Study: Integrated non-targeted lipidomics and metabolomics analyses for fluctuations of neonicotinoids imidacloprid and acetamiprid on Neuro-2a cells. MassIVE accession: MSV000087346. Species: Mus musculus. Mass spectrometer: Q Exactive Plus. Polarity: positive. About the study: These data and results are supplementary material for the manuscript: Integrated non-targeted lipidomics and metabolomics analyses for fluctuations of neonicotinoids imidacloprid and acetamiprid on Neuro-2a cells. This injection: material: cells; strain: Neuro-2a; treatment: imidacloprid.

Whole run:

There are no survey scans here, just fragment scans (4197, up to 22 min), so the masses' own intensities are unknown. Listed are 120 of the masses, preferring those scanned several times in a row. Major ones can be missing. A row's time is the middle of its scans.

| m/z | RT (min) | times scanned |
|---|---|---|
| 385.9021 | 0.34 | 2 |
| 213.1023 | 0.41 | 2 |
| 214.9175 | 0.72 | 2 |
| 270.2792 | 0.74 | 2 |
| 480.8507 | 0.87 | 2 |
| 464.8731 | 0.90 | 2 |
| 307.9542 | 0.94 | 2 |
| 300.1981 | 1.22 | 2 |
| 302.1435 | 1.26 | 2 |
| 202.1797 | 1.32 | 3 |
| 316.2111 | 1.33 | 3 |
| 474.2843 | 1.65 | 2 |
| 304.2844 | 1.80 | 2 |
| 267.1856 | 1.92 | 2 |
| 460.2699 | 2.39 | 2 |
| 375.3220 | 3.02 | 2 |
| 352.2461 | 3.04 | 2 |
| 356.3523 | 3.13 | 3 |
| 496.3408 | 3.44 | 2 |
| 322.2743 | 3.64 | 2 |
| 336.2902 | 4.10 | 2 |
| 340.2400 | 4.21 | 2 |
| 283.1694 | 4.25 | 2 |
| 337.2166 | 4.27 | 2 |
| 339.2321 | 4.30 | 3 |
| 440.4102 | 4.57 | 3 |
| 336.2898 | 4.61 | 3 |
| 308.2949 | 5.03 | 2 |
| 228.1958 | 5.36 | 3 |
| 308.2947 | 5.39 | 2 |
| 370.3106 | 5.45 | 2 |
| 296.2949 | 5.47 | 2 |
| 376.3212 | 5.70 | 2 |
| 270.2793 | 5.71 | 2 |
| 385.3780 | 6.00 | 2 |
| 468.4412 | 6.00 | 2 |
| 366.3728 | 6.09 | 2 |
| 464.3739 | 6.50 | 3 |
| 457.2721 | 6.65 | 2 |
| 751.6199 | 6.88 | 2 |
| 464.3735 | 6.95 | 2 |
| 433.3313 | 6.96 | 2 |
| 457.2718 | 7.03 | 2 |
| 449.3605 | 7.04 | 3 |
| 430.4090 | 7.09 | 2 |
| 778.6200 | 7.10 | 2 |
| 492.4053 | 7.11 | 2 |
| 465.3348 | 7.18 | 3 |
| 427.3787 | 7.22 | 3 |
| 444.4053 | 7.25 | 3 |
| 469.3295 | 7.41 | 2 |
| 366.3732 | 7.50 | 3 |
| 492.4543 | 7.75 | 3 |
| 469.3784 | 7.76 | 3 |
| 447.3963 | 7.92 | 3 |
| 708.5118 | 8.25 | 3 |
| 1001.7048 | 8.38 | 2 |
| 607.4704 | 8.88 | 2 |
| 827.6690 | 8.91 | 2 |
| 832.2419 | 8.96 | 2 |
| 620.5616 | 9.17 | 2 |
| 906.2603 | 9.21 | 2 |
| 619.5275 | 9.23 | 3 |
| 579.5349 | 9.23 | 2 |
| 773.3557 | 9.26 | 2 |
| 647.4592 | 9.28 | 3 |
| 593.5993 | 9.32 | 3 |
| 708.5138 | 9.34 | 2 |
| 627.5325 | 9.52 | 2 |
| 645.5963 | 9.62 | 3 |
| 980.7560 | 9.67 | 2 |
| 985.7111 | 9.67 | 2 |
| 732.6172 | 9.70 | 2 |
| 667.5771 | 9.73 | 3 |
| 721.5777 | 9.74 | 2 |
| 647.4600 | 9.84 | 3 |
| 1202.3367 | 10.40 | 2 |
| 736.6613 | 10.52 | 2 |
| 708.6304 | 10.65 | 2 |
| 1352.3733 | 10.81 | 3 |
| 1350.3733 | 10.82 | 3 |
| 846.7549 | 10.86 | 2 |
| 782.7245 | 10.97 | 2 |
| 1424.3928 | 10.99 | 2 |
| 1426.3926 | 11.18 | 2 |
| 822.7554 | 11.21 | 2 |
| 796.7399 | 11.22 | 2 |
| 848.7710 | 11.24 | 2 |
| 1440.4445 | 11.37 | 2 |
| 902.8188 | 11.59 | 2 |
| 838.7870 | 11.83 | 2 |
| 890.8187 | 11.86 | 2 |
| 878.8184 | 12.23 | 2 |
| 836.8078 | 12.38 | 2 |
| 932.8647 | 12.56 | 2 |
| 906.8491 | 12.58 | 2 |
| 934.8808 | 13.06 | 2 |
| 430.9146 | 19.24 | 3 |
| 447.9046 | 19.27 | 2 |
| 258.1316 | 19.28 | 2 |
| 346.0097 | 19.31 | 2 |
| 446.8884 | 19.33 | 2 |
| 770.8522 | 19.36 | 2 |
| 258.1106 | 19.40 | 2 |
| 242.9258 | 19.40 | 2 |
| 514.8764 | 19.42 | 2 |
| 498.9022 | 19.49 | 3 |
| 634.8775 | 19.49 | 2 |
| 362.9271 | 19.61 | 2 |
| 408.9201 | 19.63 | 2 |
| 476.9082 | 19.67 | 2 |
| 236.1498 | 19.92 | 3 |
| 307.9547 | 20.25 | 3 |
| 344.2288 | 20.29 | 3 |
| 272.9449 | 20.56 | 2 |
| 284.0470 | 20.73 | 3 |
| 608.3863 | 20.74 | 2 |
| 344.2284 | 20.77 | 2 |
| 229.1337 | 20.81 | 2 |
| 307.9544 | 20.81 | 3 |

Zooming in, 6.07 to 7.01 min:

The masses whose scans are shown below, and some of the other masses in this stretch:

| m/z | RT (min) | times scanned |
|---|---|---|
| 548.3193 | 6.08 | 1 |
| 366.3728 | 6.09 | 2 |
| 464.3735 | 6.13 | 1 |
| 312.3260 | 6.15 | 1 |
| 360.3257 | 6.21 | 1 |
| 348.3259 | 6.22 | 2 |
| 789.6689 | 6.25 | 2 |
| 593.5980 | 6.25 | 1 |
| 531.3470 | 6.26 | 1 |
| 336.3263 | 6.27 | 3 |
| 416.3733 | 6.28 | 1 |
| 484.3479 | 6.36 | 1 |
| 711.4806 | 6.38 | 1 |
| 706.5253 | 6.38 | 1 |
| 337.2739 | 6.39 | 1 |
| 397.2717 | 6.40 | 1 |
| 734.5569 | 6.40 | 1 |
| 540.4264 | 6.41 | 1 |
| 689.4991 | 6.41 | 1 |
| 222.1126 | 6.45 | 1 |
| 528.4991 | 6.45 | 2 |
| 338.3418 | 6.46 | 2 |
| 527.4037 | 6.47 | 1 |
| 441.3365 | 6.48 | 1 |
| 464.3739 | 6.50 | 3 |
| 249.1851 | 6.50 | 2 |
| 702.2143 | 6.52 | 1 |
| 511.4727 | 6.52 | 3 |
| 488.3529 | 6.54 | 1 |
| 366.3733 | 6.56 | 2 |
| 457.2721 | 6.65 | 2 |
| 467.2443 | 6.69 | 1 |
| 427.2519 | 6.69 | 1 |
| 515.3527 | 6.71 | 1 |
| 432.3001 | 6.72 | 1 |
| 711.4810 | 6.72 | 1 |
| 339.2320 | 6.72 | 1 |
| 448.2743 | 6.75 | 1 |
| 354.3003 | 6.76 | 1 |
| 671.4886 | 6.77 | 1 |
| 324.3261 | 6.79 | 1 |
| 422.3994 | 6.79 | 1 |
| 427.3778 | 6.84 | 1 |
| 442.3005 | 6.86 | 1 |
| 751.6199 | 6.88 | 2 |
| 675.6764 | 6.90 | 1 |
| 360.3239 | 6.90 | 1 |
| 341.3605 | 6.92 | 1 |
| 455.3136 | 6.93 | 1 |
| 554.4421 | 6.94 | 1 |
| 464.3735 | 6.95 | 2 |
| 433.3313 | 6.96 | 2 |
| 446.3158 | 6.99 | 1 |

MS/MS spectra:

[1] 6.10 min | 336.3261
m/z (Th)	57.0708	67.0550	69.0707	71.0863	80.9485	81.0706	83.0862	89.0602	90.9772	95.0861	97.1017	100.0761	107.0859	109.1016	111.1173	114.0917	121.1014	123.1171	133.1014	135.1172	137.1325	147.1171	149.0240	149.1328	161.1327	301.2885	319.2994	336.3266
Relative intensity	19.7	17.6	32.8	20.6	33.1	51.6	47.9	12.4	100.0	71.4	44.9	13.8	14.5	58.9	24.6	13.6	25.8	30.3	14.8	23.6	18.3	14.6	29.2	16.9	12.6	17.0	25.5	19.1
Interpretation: Ion formula probably C22H42NO+.
Peaks:
m/z 336.3266 precursor
m/z 319.2994 C22H39O+ (NH3 lost)
m/z 161.1327 C12H17+
m/z 149.1328 C11H17+ (C11H25NO lost)
m/z 147.1171 C11H15+
m/z 137.1325 C10H17+ (C12H25NO lost)
m/z 135.1172 C10H15+
m/z 133.1014 C10H13+
m/z 121.1014 C9H13+
m/z 114.0917 C6H12NO+
m/z 111.1173 C8H15+
m/z 109.1016 C8H13+
m/z 107.0859 C8H11+
m/z 100.0761 C5H10NO+
m/z 97.1017 C7H13+
m/z 95.0861 C7H11+
m/z 83.0862 C6H11+
m/z 81.0706 C6H9+
m/z 71.0863 C5H11+
m/z 69.0707 C5H9+
m/z 67.0550 C5H7+
m/z 57.0708 C4H9+

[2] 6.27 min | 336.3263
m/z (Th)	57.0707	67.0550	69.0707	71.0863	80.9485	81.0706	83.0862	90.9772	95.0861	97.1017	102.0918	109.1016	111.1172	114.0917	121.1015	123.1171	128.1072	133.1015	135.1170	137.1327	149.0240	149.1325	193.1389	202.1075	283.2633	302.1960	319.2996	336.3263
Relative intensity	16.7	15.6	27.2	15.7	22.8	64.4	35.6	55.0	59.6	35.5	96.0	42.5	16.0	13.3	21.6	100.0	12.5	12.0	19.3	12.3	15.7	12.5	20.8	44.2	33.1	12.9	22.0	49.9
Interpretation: Ion formula C22H42NO+; adduct and structure open.
Peaks:
m/z 336.3263 precursor
m/z 319.2996 C22H39O+ (NH3 lost)
m/z 149.1325 C11H17+ (C11H25NO lost)
m/z 137.1327 C10H17+ (C12H25NO lost)
m/z 135.1170 C10H15+
m/z 133.1015 C10H13+
m/z 128.1072 C7H14NO+
m/z 121.1015 C9H13+
m/z 114.0917 C6H12NO+
m/z 111.1172 C8H15+
m/z 109.1016 C8H13+
m/z 102.0918 C5H12NO+
m/z 97.1017 C7H13+
m/z 95.0861 C7H11+
m/z 83.0862 C6H11+
m/z 81.0706 C6H9+
m/z 71.0863 C5H11+
m/z 69.0707 C5H9+
m/z 67.0550 C5H7+
m/z 57.0707 C4H9+

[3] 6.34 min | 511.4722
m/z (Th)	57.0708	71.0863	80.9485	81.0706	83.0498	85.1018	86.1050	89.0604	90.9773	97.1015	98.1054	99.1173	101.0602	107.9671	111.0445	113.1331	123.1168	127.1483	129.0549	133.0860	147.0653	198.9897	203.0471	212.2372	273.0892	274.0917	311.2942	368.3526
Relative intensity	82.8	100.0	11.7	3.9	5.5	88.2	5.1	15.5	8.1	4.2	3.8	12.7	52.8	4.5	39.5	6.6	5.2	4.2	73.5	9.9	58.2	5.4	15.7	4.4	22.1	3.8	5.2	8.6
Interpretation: Ion formula C32H63O4+; adduct and structure open.
Peaks:
m/z 147.0653 C6H11O4+
m/z 129.0549 C6H9O3+
m/z 127.1483 C9H19+
m/z 113.1331 C8H17+
m/z 111.0445 C6H7O2+
m/z 101.0602 C5H9O2+
m/z 99.1173 C7H15+
m/z 97.1015 C7H13+
m/z 85.1018 C6H13+
m/z 83.0498 C5H7O+
m/z 71.0863 C5H11+
m/z 57.0708 C4H9+

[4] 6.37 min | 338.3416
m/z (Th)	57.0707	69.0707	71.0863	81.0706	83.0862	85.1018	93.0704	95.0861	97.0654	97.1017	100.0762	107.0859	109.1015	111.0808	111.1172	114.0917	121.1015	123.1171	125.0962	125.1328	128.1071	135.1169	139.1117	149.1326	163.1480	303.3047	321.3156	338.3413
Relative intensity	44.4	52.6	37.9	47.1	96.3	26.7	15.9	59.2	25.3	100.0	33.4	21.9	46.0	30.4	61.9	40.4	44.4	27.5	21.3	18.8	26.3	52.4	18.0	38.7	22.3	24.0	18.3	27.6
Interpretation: FA 22:1 amide, C22H43NO, [M+H]+ (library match). Belongs to fatty acid amide.
Peaks:
m/z 338.3413 precursor
m/z 321.3156 C22H41O+ (NH3 lost)
m/z 303.3047 C22H39+ (H2O + NH3 lost)
m/z 163.1480 C12H19+
m/z 149.1326 C11H17+
m/z 139.1117 C9H15O+ (C13H29N lost)
m/z 135.1169 C10H15+
m/z 128.1071 C7H14NO+
m/z 125.1328 C9H17+
m/z 125.0962 C8H13O+
m/z 121.1015 C9H13+
m/z 114.0917 C6H12NO+
m/z 111.1172 C8H15+
m/z 111.0808 C7H11O+
m/z 109.1015 C8H13+
m/z 107.0859 C8H11+
m/z 100.0762 C5H10NO+
m/z 97.1017 C7H13+
m/z 97.0654 C6H9O+
m/z 95.0861 C7H11+
m/z 93.0704 C7H9+
m/z 85.1018 C6H13+
m/z 83.0862 C6H11+
m/z 81.0706 C6H9+
m/z 71.0863 C5H11+
m/z 69.0707 C5H9+
m/z 57.0707 C4H9+

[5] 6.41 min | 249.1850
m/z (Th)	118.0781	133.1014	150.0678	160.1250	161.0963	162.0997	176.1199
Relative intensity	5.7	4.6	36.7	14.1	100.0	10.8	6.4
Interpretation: Ion formula C16H25O2+; adduct and structure open.
Peaks:
m/z 161.0963 C11H13O+ (C5H12O lost)
m/z 160.1250 C12H16+•
m/z 150.0678 C9H10O2+•
m/z 133.1014 C10H13+ (C6H12O2 lost)

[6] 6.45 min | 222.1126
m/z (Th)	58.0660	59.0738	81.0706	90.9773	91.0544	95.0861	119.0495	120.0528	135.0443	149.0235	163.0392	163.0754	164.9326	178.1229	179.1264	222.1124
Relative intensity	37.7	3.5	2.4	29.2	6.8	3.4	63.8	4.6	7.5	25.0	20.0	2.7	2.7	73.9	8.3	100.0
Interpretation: Ion formula C12H16NO3+; adduct and structure open.
Peaks:
m/z 222.1124 precursor
m/z 178.1229 C11H16NO+ (CO2 lost)
m/z 163.0392 C9H7O3+ (C3H9N lost)
m/z 149.0235 C8H5O3+ (C4H11N lost)
m/z 135.0443 C8H7O2+ (C4H9NO lost)
m/z 119.0495 C8H7O+ (C4H9NO2 lost)
m/z 95.0861 C7H11+ (C5H5NO3 lost)
m/z 91.0544 C7H7+ (C5H9NO3 lost)
m/z 58.0660 C3H8N+ (C9H8O3 lost)
Candidates for C12H16NO3 [M]+, with the chance of each:
C[N+](C)(C)CC(=O)c1ccc(C(=O)O)cc1 (in silico), p=0.09
C[N+](C)(C)C(C(=O)O)C(=O)c1ccccc1 (in silico), p=0.07
not listed, p=0.84

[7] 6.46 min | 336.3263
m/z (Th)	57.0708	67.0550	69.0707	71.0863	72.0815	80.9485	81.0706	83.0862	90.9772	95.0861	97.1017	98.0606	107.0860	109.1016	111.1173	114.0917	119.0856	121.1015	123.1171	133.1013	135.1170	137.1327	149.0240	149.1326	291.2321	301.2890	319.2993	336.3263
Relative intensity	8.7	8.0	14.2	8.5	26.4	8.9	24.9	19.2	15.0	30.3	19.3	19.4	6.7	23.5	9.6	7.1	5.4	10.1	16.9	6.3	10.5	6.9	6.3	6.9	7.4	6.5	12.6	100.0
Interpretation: C22H42NO+; most likely C22H41NO as [M+H]+. No structure assigned.
Peaks:
m/z 336.3263 precursor
m/z 301.2890 C22H37+ (H2O + NH3 lost)
m/z 149.1326 C11H17+ (C11H25NO lost)
m/z 137.1327 C10H17+ (C12H25NO lost)
m/z 135.1170 C10H15+
m/z 133.1013 C10H13+
m/z 121.1015 C9H13+
m/z 119.0856 C9H11+
m/z 114.0917 C6H12NO+
m/z 111.1173 C8H15+
m/z 109.1016 C8H13+
m/z 107.0860 C8H11+
m/z 98.0606 C5H8NO+
m/z 97.1017 C7H13+
m/z 95.0861 C7H11+
m/z 83.0862 C6H11+
m/z 81.0706 C6H9+
m/z 72.0815 C4H10N+
m/z 71.0863 C5H11+
m/z 69.0707 C5H9+
m/z 67.0550 C5H7+
m/z 57.0708 C4H9+

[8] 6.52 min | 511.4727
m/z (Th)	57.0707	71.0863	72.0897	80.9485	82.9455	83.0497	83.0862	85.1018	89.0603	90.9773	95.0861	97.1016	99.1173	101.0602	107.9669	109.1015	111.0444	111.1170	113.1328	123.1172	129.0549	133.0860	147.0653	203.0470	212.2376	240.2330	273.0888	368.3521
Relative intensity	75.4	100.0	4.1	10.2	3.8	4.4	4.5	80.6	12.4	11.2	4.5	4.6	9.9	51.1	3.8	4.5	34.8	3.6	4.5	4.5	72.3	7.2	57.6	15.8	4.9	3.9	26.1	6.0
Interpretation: Ion formula C32H63O4+; adduct and structure open. Class: Fatty Acyls.
Peaks:
m/z 147.0653 C6H11O4+
m/z 129.0549 C6H9O3+
m/z 113.1328 C8H17+
m/z 111.0444 C6H7O2+
m/z 109.1015 C8H13+
m/z 101.0602 C5H9O2+
m/z 99.1173 C7H15+
m/z 97.1016 C7H13+
m/z 95.0861 C7H11+
m/z 85.1018 C6H13+
m/z 83.0862 C6H11+
m/z 83.0497 C5H7O+
m/z 71.0863 C5H11+
m/z 57.0707 C4H9+

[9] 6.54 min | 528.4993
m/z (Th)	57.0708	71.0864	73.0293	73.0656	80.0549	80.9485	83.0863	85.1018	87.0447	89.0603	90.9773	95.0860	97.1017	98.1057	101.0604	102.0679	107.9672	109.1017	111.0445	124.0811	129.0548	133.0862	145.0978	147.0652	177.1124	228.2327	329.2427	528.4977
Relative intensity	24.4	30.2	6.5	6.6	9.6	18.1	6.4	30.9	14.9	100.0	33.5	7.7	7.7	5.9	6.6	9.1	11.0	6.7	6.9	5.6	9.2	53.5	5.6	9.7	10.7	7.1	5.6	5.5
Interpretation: Ion formula C32H66NO4+; adduct and structure open. This ion alone may not settle the call.
Peaks:
m/z 528.4977 precursor
m/z 228.2327 C14H30NO+
m/z 147.0652 C6H11O4+
m/z 129.0548 C6H9O3+
m/z 111.0445 C6H7O2+
m/z 109.1017 C8H13+
m/z 101.0604 C5H9O2+
m/z 97.1017 C7H13+
m/z 95.0860 C7H11+
m/z 87.0447 C4H7O2+
m/z 85.1018 C6H13+
m/z 83.0863 C6H11+
m/z 73.0656 C4H9O+
m/z 73.0293 C3H5O2+
m/z 71.0864 C5H11+
m/z 57.0708 C4H9+

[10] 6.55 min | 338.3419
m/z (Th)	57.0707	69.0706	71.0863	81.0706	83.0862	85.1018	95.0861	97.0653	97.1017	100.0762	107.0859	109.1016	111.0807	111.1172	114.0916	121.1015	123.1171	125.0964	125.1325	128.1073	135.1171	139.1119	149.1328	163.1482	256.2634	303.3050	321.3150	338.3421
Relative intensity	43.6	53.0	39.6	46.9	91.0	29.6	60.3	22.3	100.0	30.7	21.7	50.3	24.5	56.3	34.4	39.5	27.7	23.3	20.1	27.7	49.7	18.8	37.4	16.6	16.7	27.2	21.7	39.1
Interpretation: Ion formula C22H44NO+; adduct and structure open. Class: Fatty Acyls.
Peaks:
m/z 338.3421 precursor
m/z 303.3050 C22H39+ (H2O + NH3 lost)
m/z 256.2634 C16H34NO+ (C6H10 lost)
m/z 163.1482 C12H19+
m/z 149.1328 C11H17+
m/z 139.1119 C9H15O+ (C13H29N lost)
m/z 135.1171 C10H15+
m/z 128.1073 C7H14NO+
m/z 125.1325 C9H17+
m/z 125.0964 C8H13O+
m/z 121.1015 C9H13+
m/z 114.0916 C6H12NO+
m/z 111.1172 C8H15+
m/z 111.0807 C7H11O+
m/z 109.1016 C8H13+
m/z 107.0859 C8H11+
m/z 100.0762 C5H10NO+
m/z 97.1017 C7H13+
m/z 97.0653 C6H9O+
m/z 95.0861 C7H11+
m/z 85.1018 C6H13+
m/z 83.0862 C6H11+
m/z 81.0706 C6H9+
m/z 71.0863 C5H11+
m/z 69.0706 C5H9+
m/z 57.0707 C4H9+

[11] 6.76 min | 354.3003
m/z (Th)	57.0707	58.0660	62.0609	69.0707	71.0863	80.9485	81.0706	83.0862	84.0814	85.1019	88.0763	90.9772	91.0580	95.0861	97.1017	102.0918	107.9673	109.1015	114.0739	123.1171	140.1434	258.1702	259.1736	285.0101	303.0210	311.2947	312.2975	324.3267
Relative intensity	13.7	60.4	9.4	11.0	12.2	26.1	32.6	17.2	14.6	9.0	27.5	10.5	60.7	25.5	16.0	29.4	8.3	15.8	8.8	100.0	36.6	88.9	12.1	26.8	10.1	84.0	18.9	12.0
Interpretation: Ion formula C21H40NO3+; adduct and structure open.
Peaks:
m/z 311.2947 C20H39O2+ (HNCO lost)
m/z 109.1015 C8H13+
m/z 97.1017 C7H13+
m/z 95.0861 C7H11+
m/z 85.1019 C6H13+
m/z 83.0862 C6H11+
m/z 81.0706 C6H9+
m/z 71.0863 C5H11+
m/z 69.0707 C5H9+
m/z 57.0707 C4H9+

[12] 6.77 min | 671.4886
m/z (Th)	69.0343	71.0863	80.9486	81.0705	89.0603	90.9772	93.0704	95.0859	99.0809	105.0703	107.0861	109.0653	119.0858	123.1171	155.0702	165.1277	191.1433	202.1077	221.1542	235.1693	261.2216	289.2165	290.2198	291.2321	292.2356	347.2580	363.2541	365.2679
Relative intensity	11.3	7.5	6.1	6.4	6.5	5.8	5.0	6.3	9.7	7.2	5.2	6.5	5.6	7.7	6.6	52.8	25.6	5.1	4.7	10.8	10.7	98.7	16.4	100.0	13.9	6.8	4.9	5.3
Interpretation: C41H67O7+; most likely C41H66O7 as [M+H]+. No structure assigned.
Peaks:
m/z 363.2541 C22H35O4+
m/z 347.2580 C22H35O3+
m/z 291.2321 C19H31O2+
m/z 289.2165 C19H29O2+
m/z 261.2216 C18H29O+
m/z 235.1693 C15H23O2+
m/z 221.1542 C14H21O2+
m/z 191.1433 C13H19O+
m/z 165.1277 C11H17O+
m/z 155.0702 C8H11O3+
m/z 119.0858 C9H11+
m/z 109.0653 C7H9O+
m/z 107.0861 C8H11+
m/z 105.0703 C8H9+
m/z 99.0809 C6H11O+
m/z 95.0859 C7H11+
m/z 93.0704 C7H9+
m/z 81.0705 C6H9+
m/z 71.0863 C5H11+
m/z 69.0343 C4H5O+

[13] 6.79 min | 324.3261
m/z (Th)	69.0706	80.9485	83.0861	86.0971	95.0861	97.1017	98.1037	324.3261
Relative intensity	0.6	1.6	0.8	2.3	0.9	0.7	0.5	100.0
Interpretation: Ion formula C21H42NO+; adduct and structure open.
Peaks:
m/z 324.3261 precursor
m/z 97.1017 C7H13+
m/z 95.0861 C7H11+
m/z 86.0971 C5H12N+
m/z 83.0861 C6H11+
m/z 69.0706 C5H9+
Candidates for C21H41NO [M+H]+, with the chance of each:
1-piperidin-1-ylhexadecan-1-one, CCCCCCCCCCCCCCCC(=O)N1CCCCC1, p=0.39
not listed, p=0.61

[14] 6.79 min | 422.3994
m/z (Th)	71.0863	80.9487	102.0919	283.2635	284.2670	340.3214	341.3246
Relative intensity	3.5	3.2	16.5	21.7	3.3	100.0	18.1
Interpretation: Ion formula C27H52NO2+; adduct and structure open.
Peaks:
m/z 340.3214 C21H42NO2+ (C6H10 lost)
m/z 283.2635 C18H35O2+ (C9H17N lost)
m/z 102.0919 C5H12NO+

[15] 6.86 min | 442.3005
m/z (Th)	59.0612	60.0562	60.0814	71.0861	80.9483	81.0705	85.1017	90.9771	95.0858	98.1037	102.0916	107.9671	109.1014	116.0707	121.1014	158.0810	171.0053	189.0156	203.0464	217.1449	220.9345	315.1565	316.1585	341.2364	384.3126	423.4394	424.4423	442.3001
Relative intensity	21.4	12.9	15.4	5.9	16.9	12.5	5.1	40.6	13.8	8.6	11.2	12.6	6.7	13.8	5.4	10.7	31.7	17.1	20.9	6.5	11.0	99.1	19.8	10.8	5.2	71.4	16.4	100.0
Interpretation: Ion formula probably C26H42NaO4+. The selected precursor is its M+1 isotope peak.

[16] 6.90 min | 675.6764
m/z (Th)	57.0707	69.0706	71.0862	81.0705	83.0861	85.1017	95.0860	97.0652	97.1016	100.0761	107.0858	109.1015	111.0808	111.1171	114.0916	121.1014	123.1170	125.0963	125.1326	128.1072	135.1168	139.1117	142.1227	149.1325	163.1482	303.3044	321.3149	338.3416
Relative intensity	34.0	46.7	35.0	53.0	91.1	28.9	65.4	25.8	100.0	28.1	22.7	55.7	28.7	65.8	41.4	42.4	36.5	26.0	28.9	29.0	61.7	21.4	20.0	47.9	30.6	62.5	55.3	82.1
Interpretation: Ion formula C44H87N2O2+; adduct and structure open. Class: Fatty Acyls.
Peaks:
m/z 163.1482 C12H19+
m/z 149.1325 C11H17+
m/z 142.1227 C8H16NO+
m/z 139.1117 C9H15O+
m/z 135.1168 C10H15+
m/z 128.1072 C7H14NO+
m/z 125.1326 C9H17+
m/z 125.0963 C8H13O+
m/z 121.1014 C9H13+
m/z 114.0916 C6H12NO+
m/z 111.1171 C8H15+
m/z 111.0808 C7H11O+
m/z 109.1015 C8H13+
m/z 107.0858 C8H11+
m/z 100.0761 C5H10NO+
m/z 97.1016 C7H13+
m/z 97.0652 C6H9O+
m/z 95.0860 C7H11+
m/z 85.1017 C6H13+
m/z 83.0861 C6H11+
m/z 81.0705 C6H9+
m/z 71.0862 C5H11+
m/z 69.0706 C5H9+
m/z 57.0707 C4H9+

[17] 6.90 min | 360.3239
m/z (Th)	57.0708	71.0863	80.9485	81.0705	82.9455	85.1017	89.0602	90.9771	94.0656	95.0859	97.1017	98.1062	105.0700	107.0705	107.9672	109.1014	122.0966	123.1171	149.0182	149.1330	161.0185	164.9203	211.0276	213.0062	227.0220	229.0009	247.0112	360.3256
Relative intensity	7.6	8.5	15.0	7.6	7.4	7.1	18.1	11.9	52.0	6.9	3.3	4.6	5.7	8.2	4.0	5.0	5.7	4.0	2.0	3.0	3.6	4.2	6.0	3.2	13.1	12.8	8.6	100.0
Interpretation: Tentatively the lipid FA 22:1 amide (C22H43NO, [M+Na]+). This ion alone may not settle the call.
Peaks:
m/z 360.3256 precursor
m/z 149.1330 C11H17+
m/z 122.0966 C8H12N+
m/z 109.1014 C8H13+
m/z 105.0700 C8H9+
m/z 97.1017 C7H13+
m/z 95.0859 C7H11+
m/z 94.0656 C6H8N+
m/z 85.1017 C6H13+
m/z 81.0705 C6H9+
m/z 71.0863 C5H11+
m/z 57.0708 C4H9+

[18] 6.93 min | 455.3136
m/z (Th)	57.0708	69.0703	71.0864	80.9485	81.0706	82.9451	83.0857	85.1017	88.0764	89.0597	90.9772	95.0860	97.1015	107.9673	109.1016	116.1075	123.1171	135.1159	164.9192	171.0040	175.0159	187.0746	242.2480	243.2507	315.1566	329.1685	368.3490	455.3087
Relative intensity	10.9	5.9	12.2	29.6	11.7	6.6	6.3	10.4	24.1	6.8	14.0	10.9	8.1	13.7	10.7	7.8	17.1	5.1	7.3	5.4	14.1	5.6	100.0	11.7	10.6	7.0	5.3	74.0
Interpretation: Low-mass fragments fit 116.1075 C6H14NO+, 109.1016 C8H13+, 97.1015 C7H13+, 95.0860 C7H11+, 89.0597 C4H9O2+, 88.0764 C4H10NO+, 85.1017 C6H13+, 83.0857 C6H11+, 81.0706 C6H9+, 71.0864 C5H11+, 69.0703 C5H9+, 57.0708 C4H9+. No formula scored well. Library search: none.

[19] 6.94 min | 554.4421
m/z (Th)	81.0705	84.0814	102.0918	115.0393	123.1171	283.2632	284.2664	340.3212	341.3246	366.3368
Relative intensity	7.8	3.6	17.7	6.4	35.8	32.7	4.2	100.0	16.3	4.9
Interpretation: Ion formula C32H60NO6+; adduct and structure open. Class: Fatty Acyls.
Peaks:
m/z 366.3368 C23H44NO2+ (C9H16O4 lost)
m/z 340.3212 C21H42NO2+
m/z 283.2632 C18H35O2+
m/z 115.0393 C5H7O3+
m/z 102.0918 C5H12NO+
m/z 81.0705 C6H9+

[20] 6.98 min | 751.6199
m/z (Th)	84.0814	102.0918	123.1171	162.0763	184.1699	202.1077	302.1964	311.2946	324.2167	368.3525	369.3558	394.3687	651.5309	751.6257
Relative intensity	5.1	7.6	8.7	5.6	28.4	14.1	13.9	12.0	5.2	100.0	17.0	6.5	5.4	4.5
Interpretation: Low-mass fragments fit 102.0918 C5H12NO+, 84.0814 C5H10N+. Ranked ion formulas (unconfirmed): C44H83N2O7+, score 0.26. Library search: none.

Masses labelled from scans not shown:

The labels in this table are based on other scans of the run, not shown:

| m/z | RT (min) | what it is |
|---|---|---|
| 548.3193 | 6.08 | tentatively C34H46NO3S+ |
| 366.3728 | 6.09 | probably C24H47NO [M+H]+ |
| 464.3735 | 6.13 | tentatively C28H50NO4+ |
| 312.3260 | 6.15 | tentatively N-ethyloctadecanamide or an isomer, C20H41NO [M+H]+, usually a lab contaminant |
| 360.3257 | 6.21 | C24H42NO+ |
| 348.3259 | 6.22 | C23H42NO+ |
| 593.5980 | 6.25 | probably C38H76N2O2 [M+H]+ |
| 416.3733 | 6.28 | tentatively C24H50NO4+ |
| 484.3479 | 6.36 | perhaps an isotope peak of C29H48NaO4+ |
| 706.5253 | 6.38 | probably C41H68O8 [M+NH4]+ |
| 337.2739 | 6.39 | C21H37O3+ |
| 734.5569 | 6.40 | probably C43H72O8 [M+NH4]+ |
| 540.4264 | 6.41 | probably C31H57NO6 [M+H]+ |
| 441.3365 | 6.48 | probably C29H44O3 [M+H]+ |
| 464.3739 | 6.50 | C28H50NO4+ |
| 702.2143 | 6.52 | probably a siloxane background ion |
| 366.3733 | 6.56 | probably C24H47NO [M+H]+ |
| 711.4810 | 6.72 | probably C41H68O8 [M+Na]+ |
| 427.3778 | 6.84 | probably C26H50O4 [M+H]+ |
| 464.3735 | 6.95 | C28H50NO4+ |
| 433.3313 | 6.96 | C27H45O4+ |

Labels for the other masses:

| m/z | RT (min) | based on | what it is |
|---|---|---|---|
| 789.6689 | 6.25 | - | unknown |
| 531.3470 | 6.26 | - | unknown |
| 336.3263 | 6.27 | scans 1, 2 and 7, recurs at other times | probably C22H41NO [M+H]+ (perhaps background, or a peak's tail) |
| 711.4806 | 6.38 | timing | probably [M+Na]+ of the molecule that gives 706.5253 (C41H68O8) |
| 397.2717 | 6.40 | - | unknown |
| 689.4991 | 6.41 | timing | probably [M+H]+ of the molecule that gives 706.5253 (C41H68O8) |
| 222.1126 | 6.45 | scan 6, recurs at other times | C12H16NO3+ (perhaps background, or a peak's tail) |
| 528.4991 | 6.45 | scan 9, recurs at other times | probably C32H66NO4+ (perhaps background, or a peak's tail) |
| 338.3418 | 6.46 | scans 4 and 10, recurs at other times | putatively FA 22:1 amide, C22H43NO [M+H]+, usually a lab contaminant (perhaps background, or a peak's tail) |
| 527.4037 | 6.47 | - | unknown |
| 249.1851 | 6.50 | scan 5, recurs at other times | C16H25O2+ (perhaps background, or a peak's tail) |
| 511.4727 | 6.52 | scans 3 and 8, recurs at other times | C32H63O4+ (perhaps background, or a peak's tail) |
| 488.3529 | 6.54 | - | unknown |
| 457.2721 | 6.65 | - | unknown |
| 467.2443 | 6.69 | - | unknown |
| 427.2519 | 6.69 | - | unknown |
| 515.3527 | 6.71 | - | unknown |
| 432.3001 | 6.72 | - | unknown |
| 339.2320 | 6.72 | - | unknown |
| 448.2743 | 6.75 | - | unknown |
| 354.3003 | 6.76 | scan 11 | C21H40NO3+ |
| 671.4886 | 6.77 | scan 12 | probably C41H66O7 [M+H]+ |
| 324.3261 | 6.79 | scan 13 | C21H42NO+ |
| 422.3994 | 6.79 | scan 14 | C27H52NO2+ |
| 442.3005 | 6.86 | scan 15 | perhaps an isotope peak of C26H42NaO4+ |
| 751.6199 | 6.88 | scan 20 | unknown |
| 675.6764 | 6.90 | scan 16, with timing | probably [2M+H]+ of the molecule that gives 360.3239 (tentatively FA 22:1 amide), usually a lab contaminant |
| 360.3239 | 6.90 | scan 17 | tentatively FA 22:1 amide, C22H43NO [M+Na]+, usually a lab contaminant |
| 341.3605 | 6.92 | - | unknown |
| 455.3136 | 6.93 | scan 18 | unknown |
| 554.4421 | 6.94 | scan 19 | C32H60NO6+ |
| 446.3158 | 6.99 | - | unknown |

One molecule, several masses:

- At 6.38 min, 3 masses probably come from one molecule, C41H68O8: 706.5253 [M+NH4]+, 689.4991 [M+H]+ and 711.4806 [M+Na]+.
- At 6.90 min, 2 masses probably come from one molecule, tentatively FA 22:1 amide (C22H43NO), usually a lab contaminant: 360.3239 [M+Na]+ and 675.6764 [2M+H]+.